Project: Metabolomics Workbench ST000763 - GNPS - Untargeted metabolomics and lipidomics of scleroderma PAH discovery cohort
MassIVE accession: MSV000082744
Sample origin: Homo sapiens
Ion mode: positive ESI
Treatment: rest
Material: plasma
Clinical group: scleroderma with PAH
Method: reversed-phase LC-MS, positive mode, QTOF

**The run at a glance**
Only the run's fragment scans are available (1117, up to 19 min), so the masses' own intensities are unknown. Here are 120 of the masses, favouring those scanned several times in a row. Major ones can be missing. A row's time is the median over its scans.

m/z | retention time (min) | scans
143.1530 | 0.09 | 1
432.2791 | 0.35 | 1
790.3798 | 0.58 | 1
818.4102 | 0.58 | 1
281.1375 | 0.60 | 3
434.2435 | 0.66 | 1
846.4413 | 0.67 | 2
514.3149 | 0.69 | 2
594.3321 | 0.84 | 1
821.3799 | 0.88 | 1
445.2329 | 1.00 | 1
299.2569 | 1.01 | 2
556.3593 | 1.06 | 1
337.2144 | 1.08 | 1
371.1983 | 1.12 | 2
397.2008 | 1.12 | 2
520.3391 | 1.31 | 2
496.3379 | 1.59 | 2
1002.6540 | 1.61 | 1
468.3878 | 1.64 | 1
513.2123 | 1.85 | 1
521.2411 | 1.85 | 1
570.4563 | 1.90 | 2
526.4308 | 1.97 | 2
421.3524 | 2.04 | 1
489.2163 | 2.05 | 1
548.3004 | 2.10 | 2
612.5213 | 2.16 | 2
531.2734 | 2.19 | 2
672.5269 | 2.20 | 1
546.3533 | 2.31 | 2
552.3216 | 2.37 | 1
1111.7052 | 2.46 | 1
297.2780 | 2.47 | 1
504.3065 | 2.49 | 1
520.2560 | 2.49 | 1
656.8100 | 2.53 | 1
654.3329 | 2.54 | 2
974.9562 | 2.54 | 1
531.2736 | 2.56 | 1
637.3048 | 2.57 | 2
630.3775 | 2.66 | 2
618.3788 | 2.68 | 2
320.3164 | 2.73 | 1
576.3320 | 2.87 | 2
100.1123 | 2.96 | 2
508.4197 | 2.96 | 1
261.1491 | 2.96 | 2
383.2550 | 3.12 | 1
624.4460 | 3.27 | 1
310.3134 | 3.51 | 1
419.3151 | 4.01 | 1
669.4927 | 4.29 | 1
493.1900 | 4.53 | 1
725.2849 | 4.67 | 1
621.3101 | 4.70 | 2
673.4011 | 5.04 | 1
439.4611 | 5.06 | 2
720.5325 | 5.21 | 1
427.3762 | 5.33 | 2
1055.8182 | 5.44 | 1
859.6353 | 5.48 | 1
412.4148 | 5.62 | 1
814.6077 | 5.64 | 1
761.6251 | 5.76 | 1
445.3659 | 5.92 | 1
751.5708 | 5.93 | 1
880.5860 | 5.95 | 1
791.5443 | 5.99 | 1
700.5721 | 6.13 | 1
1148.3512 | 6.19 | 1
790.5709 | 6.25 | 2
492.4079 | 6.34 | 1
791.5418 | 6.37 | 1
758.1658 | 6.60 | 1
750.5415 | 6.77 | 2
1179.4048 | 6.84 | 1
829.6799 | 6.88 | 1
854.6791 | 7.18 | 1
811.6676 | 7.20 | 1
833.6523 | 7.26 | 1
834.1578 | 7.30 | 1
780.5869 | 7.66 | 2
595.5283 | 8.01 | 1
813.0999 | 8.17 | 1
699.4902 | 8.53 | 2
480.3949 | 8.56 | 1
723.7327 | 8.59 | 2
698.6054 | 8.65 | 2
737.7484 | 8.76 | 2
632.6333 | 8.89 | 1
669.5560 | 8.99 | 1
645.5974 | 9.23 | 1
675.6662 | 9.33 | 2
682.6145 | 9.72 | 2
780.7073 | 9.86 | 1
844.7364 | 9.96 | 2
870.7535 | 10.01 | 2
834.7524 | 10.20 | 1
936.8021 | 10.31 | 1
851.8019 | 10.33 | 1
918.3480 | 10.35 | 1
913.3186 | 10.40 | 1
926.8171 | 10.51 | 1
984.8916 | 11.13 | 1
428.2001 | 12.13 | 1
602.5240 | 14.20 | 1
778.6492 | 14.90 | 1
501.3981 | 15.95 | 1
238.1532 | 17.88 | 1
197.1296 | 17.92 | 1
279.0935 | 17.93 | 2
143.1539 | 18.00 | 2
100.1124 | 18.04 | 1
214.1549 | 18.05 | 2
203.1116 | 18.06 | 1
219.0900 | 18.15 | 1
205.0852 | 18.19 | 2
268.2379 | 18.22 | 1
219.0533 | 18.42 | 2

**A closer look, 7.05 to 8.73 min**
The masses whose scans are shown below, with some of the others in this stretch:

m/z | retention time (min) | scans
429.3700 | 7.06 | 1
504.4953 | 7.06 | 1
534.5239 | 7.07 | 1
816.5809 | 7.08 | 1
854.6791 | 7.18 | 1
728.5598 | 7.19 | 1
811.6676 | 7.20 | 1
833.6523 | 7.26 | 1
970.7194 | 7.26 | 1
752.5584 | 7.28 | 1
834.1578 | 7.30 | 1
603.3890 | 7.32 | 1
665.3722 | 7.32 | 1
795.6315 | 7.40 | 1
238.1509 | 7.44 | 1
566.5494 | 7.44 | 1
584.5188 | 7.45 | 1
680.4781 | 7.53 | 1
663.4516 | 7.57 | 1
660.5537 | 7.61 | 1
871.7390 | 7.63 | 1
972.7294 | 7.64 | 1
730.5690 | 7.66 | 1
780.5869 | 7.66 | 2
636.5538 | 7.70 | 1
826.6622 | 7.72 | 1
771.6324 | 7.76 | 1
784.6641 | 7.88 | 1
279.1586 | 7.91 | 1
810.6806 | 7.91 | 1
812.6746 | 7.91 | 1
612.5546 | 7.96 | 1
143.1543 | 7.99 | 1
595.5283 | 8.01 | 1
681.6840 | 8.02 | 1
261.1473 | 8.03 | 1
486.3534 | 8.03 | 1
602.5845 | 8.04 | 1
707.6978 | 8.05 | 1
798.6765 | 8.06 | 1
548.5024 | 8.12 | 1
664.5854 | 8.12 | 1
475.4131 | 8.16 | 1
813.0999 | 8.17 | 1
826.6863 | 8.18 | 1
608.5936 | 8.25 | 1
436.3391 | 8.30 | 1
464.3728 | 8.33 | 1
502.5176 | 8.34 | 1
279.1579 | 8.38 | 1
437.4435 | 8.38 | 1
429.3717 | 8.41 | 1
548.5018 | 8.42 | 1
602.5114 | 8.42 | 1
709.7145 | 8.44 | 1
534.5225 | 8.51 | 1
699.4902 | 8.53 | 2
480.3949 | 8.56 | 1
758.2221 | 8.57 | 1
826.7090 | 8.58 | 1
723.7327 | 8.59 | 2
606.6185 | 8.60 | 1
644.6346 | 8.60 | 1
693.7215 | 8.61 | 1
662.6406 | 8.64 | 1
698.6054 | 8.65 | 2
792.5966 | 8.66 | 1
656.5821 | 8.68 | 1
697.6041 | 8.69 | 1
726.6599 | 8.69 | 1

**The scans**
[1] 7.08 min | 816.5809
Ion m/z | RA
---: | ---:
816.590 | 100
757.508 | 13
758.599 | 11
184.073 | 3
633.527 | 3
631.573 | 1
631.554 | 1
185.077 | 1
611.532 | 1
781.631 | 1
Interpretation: Ion formula probably C46H84NNaO7P+. This scan alone may not settle the call.

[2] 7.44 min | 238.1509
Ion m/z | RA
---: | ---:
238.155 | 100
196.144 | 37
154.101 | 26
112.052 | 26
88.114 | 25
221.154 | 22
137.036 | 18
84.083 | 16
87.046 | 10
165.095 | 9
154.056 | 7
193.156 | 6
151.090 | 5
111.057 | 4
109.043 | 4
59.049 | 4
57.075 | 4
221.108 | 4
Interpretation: Small ions: 59.049 C3H7O+. No confident formula. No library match.

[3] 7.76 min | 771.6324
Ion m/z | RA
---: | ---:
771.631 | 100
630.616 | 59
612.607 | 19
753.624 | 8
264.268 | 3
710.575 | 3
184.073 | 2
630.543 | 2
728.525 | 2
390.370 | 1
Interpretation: Losses from the precursor: H2O to 753.624, C2H8NO4P to 630.616. No confident formula. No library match.

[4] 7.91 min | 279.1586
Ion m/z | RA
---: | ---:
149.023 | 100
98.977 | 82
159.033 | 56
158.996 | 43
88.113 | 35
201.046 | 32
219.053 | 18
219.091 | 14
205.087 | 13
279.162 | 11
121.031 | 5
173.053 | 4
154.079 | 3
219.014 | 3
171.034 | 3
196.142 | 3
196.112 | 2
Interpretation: Reads as calcium adduct ion (CaC10H27N2O4+).

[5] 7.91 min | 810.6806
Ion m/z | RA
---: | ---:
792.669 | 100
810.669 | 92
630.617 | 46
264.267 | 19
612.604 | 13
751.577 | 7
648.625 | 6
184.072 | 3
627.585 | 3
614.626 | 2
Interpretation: A weak lead: HexCer 42:2;O2, C48H91NO8, [M+H]+.
Fragment ions:
264.267 C18H34N+
630.617 C42H80NO2+
648.625 C42H82NO3+
792.669 C48H90NO7+ loss of H2O

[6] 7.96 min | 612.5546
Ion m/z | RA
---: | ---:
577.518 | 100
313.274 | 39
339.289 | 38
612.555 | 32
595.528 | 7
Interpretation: Level 3: DG 16:0_18:1 | C37H70O5 | [M+NH4]+. Double-bond positions are not determined.
Fragment ions:
313.274 C19H37O3+
339.289 C21H39O3+
577.518 C37H69O4+ loss of H2O + NH3
595.528 C37H71O5+ loss of NH3
612.555 C37H74NO5+ precursor

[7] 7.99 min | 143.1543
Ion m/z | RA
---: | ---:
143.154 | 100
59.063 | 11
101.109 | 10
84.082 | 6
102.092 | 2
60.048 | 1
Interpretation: Ion formula probably C8H19N2+. Another ion of the same compound would help confirm this.

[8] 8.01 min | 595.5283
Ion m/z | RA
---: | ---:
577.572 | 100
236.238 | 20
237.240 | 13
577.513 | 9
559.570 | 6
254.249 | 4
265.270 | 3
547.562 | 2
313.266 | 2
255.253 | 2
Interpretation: Comes out with scan 6, and together they fit one molecule, C37H70O5, as [M+NH4]+ there and [M+H]+ here. So this ion is probably C37H71O5+.

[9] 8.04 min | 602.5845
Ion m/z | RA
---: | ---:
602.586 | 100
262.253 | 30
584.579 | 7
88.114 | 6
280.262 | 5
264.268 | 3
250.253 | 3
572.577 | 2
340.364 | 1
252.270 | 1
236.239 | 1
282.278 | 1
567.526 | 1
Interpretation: A weak lead: Cer 40:2;O2, C40H77NO3, [M+H-H2O]+.
Fragment ions:
250.253 C17H32N+
262.253 C18H32N+
264.268 C18H34N+
572.577 C39H74NO+ loss of CH2O
584.579 C40H74NO+ loss of H2O
602.586 C40H76NO2+ precursor

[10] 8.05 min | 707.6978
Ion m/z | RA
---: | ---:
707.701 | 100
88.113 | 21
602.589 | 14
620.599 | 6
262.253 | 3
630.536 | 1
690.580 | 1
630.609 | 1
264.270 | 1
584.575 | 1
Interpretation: Small ions: 88.113 C5H14N+. Tentative formulas, best first: C45H91N2O3+, score 0.11. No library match.

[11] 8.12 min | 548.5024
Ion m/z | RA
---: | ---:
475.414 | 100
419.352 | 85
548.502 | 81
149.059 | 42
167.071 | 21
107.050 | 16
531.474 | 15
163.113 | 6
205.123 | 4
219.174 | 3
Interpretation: [M+NH4]+ of C35H62O3; probably Irganox 1076, CCCCCCCCCCCCCCCCCCOC(=O)CCc1cc(C(C)(C)C)c(O)c(C(C)(C)C)c1 or a near isomer. Likely class: Fatty Acyls.
Possible structures for C35H62O3 [M+NH4]+ (probability):
39% Irganox 1076, CCCCCCCCCCCCCCCCCCOC(=O)CCc1cc(C(C)(C)C)c(O)c(C(C)(C)C)c1
3% octadecyl 3-(2,3-ditert-butyl-4-hydroxyphenyl)propanoate, CCCCCCCCCCCCCCCCCCOC(=O)CCc1ccc(O)c(C(C)(C)C)c1C(C)(C)C
58% something else
Fragment ions:
107.050 C7H7O+
149.059 C9H9O2+
163.113 C11H15O+
167.071 C9H11O3+
419.352 C27H47O3+
475.414 C31H55O3+ loss of C4H11N
531.474 C35H63O3+ loss of NH3
548.502 C35H66NO3+ precursor

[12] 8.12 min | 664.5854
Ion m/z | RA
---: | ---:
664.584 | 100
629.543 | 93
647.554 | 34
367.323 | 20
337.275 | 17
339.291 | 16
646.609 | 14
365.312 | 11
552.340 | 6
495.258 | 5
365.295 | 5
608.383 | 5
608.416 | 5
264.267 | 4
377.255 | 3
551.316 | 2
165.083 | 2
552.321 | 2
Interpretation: The ion is C41H78NO5+.

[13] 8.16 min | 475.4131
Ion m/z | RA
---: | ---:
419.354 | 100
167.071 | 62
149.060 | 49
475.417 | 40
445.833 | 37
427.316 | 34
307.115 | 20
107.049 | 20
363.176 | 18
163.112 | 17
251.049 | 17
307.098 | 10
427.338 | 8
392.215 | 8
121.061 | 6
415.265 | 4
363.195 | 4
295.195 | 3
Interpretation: C31H55O3+; most likely C31H54O3 as [M+H]+. No structure assigned. Likely class: Fatty Acyls. This scan alone may not settle the call.
Possible structures for C31H54O3 [M+H]+ (probability):
41% octadecyl 3-(3-tert-butyl-4-hydroxyphenyl)propanoate, CCCCCCCCCCCCCCCCCCOC(=O)CCc1ccc(O)c(C(C)(C)C)c1
9% tetradecyl 3-(3,5-ditert-butyl-4-hydroxyphenyl)propanoate, CCCCCCCCCCCCCCOC(=O)CCc1cc(C(C)(C)C)c(O)c(C(C)(C)C)c1
6% octadecyl 3-(3-butan-2-yl-4-hydroxyphenyl)propanoate, CCCCCCCCCCCCCCCCCCOC(=O)CCc1ccc(O)c(C(C)CC)c1
5% octadecyl 3-(2-tert-butyl-4-hydroxyphenyl)propanoate, CCCCCCCCCCCCCCCCCCOC(=O)CCc1ccc(O)cc1C(C)(C)C
3% CC(C)CCCCCCCCCCCOC(=O)CCc1cc(C(C)(C)C)c(O)c(C(C)(C)C)c1
36% something else
Fragment ions:
107.049 C7H7O+
149.060 C9H9O2+
163.112 C11H15O+
167.071 C9H11O3+
419.354 C27H47O3+ loss of C4H8
475.417 C31H55O3+ precursor

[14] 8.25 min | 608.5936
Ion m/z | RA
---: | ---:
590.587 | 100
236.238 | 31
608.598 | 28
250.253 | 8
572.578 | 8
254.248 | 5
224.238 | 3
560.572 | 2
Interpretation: A weak lead: Cer 39:1;O2, C39H77NO3, [M+H]+.
Fragment ions:
236.238 C16H30N+
250.253 C17H32N+
254.248 C16H32NO+
572.578 C39H74NO+ loss of 2 H2O
590.587 C39H76NO2+ loss of H2O
608.598 C39H78NO3+ precursor

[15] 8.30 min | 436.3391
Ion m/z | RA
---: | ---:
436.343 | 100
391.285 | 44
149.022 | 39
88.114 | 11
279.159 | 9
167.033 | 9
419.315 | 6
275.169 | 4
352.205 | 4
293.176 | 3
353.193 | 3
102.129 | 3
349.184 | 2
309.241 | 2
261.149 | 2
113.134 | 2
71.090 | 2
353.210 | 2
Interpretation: The ion is C26H46NO4+. Likely class: Benzene and substituted derivatives. This scan alone may not settle the call.
Fragment ions:
113.134 C8H17+
149.022 C8H5O3+
167.033 C8H7O4+
279.159 C16H23O4+
293.176 C17H25O4+
309.241 C19H33O3+
391.285 C24H39O4+ loss of C2H7N
419.315 C26H43O4+ loss of NH3
436.343 C26H46NO4+ precursor

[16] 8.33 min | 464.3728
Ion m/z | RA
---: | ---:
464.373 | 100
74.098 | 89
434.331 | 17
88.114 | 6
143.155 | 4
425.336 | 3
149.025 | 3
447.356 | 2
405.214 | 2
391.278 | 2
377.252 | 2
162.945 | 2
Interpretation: Ion formula probably C28H50NO4+. This scan alone may not settle the call.

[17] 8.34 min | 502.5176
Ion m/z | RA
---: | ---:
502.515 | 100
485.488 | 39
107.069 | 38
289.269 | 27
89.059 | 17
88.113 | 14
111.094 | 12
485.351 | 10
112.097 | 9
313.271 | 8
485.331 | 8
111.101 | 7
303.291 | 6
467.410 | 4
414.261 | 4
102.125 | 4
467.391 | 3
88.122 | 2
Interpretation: Small ions: 107.069 C4H11O3+, 89.059 C4H9O2+, 88.113 C5H14N+. Commonly read as 89.059 (polyethylene glycol unit), though other structures fit. No confident formula. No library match.

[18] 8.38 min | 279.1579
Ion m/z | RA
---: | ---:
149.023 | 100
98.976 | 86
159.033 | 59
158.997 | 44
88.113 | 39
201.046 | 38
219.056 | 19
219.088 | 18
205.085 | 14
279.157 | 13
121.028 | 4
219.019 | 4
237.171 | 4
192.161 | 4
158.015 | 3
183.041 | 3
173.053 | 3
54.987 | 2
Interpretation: Reads as calcium adduct ion (CaC10H27N2O4+).

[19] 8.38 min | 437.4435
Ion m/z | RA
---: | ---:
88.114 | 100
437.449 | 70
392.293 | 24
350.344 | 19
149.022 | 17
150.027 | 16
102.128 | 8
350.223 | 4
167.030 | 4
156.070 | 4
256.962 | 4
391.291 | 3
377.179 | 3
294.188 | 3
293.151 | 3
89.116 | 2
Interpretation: Small ions: 102.128 C6H16N+, 88.114 C5H14N+. Tentative formulas, best first: C28H57N2O+, score 0.25. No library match.

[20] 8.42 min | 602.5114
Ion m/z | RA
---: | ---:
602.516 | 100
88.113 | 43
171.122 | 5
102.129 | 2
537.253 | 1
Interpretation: Ion formula probably C36H69NNaO4+. Another ion of the same compound would help confirm this.
Fragment ions:
88.113 C5H14N+
602.516 C36H69NNaO4+ precursor

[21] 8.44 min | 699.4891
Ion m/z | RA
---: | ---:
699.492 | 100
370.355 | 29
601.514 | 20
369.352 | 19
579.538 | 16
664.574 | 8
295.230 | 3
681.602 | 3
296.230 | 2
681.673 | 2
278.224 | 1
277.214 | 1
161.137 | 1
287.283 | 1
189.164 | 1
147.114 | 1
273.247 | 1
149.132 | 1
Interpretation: Likely the lipid PA 34:0 (C37H73O8P, [M+Na]+).
Fragment ions:
277.214 C16H30NaO2+
295.230 C18H31O3+
579.538 C35H72NaO4+
601.514 C37H70NaO4+ loss of H3PO4
699.492 C37H73NaO8P+ precursor

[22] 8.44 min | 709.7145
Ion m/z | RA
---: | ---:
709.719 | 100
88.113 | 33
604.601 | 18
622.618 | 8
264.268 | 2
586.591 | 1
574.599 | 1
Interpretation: Small ions: 88.113 C5H14N+. Tentative formulas, best first: C45H93N2O3+, score 0.10. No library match.

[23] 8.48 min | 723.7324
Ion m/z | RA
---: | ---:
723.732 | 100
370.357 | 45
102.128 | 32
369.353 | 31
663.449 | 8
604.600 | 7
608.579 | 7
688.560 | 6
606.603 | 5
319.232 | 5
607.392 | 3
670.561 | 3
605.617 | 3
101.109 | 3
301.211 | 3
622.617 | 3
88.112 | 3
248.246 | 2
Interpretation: Small ions: 102.128 C6H16N+, 88.112 C5H14N+. Tentative formulas, best first: C46H95N2O3+, score 0.37. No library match.

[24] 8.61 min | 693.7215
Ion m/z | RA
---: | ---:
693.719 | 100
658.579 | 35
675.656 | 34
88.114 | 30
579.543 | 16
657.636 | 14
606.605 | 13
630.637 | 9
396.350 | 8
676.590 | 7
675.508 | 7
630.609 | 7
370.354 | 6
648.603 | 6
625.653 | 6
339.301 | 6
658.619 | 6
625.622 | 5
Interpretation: Likely inorganic or metal-containing ion. This scan alone may not settle the call.

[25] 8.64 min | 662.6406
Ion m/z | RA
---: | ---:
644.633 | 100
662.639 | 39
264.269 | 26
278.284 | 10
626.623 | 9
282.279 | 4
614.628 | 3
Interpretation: A weak lead: Cer 43:2;O2, C43H83NO3, [M+H]+.
Fragment ions:
264.269 C18H34N+
278.284 C19H36N+
282.279 C18H36NO+
626.623 C43H80NO+ loss of 2 H2O
644.633 C43H82NO2+ loss of H2O
662.639 C43H84NO3+ precursor

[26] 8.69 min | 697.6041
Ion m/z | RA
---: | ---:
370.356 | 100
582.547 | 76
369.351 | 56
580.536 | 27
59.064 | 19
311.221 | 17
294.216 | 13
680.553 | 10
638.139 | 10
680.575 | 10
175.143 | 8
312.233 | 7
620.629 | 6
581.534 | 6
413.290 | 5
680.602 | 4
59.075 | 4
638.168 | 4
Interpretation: Likely inorganic or metal-containing ion. This scan alone may not settle the call.

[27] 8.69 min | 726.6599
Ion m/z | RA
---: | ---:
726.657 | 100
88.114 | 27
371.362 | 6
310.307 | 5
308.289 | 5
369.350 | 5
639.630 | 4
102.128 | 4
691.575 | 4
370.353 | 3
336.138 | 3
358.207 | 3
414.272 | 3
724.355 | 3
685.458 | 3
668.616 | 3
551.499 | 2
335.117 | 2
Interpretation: Ion formula probably C44H88NO6+. This scan alone may not settle the call.
Fragment ions:
88.114 C5H14N+
102.128 C6H16N+
369.350 C27H45+
639.630 C41H83O4+ loss of C3H5NO2
668.616 C41H82NO5+ loss of C3H6O
726.657 C44H88NO6+ precursor

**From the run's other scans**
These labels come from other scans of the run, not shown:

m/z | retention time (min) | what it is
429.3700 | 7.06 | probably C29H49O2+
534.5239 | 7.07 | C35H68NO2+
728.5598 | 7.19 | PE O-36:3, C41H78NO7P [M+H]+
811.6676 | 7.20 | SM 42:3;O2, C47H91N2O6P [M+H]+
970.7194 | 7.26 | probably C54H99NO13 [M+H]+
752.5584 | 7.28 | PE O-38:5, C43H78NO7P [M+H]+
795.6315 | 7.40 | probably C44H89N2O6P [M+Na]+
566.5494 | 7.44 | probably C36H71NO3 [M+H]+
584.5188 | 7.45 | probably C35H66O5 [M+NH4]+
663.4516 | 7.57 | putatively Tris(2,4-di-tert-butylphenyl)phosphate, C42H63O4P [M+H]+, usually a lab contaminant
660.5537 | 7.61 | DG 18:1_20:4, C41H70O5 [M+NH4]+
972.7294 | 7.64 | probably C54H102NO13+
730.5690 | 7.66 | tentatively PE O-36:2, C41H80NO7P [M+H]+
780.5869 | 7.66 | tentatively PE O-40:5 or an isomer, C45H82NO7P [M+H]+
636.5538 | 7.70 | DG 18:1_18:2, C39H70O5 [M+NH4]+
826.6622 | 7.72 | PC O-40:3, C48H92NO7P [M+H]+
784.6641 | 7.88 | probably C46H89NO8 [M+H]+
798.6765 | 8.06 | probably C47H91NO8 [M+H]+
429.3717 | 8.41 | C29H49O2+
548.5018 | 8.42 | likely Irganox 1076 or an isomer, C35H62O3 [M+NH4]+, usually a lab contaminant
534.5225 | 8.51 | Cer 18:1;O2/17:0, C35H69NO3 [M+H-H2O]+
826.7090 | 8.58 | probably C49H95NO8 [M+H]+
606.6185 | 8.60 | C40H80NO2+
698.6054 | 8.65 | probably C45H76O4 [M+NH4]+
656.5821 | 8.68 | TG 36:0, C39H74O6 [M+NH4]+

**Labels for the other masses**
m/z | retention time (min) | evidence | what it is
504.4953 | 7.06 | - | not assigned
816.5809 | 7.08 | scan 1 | tentatively C46H84NNaO7P+
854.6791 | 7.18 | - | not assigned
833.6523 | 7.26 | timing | probably [M+Na]+ of the molecule that gives 811.6676 (SM 42:3;O2)
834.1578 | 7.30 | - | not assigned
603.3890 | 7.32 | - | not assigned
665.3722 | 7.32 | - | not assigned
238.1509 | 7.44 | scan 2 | not assigned
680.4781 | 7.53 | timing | probably [M+NH4]+ of the molecule that gives 663.4516 (putatively Tris(2,4-di-tert-butylphenyl)phosphate), usually a lab contaminant
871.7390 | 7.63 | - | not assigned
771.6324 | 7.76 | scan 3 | not assigned
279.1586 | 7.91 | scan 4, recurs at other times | probably a calcium adduct ion (perhaps background, or a peak's tail)
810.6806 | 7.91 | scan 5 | tentatively HexCer 42:2;O2, C48H91NO8 [M+H]+
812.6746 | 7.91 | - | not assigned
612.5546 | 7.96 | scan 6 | DG 16:0_18:1, C37H70O5 [M+NH4]+
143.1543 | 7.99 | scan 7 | tentatively C8H19N2+
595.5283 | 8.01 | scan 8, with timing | probably [M+H]+ of the molecule that gives 612.5546 (DG 16:0_18:1)
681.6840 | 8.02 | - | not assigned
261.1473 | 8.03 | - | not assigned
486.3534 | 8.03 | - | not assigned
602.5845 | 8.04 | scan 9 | tentatively Cer 40:2;O2, C40H77NO3 [M+H-H2O]+
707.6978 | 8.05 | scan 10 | not assigned
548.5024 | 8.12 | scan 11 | likely Irganox 1076 or an isomer, C35H62O3 [M+NH4]+, usually a lab contaminant
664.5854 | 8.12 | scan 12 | probably C41H78NO5+
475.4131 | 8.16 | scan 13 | probably C31H54O3 [M+H]+
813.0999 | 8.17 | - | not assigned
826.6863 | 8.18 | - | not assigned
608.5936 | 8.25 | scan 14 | tentatively Cer 39:1;O2, C39H77NO3 [M+H]+
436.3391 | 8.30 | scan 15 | probably C26H46NO4+
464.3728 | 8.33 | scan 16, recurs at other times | tentatively C28H50NO4+ (perhaps background, or a peak's tail)
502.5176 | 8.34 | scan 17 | not assigned
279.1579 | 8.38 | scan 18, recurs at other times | probably a calcium adduct ion (perhaps background, or a peak's tail)
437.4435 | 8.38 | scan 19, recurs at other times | not assigned (perhaps background, or a peak's tail)
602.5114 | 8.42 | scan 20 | tentatively C36H69NNaO4+
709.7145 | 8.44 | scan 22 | not assigned
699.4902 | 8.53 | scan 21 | likely PA 34:0, C37H73O8P [M+Na]+
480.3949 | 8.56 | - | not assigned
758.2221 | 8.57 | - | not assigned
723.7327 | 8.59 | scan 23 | not assigned
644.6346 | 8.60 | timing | probably [M+H-H2O]+ of the molecule that gives 662.6406 (tentatively Cer 43:2;O2)
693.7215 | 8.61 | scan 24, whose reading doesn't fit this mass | not assigned
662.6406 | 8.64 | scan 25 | tentatively Cer 43:2;O2, C43H83NO3 [M+H]+
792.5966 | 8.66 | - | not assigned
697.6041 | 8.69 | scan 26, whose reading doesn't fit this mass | not assigned
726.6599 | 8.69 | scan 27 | tentatively C44H88NO6+

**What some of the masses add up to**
- At 7.20 min, 2 masses probably come from one molecule, SM 42:3;O2 (C47H91N2O6P): 811.6676 [M+H]+ and 833.6523 [M+Na]+.
- At 7.57 min, 2 masses probably come from one molecule, putatively Tris(2,4-di-tert-butylphenyl)phosphate (C42H63O4P), usually a lab contaminant: 663.4516 [M+H]+ and 680.4781 [M+NH4]+.
- At 7.96 min, 2 masses probably come from one molecule, DG 16:0_18:1 (C37H70O5): 612.5546 [M+NH4]+ and 595.5283 [M+H]+.
- At 8.64 min, 2 masses probably come from one molecule, tentatively Cer 43:2;O2 (C43H83NO3): 662.6406 [M+H]+ and 644.6346 [M+H-H2O]+.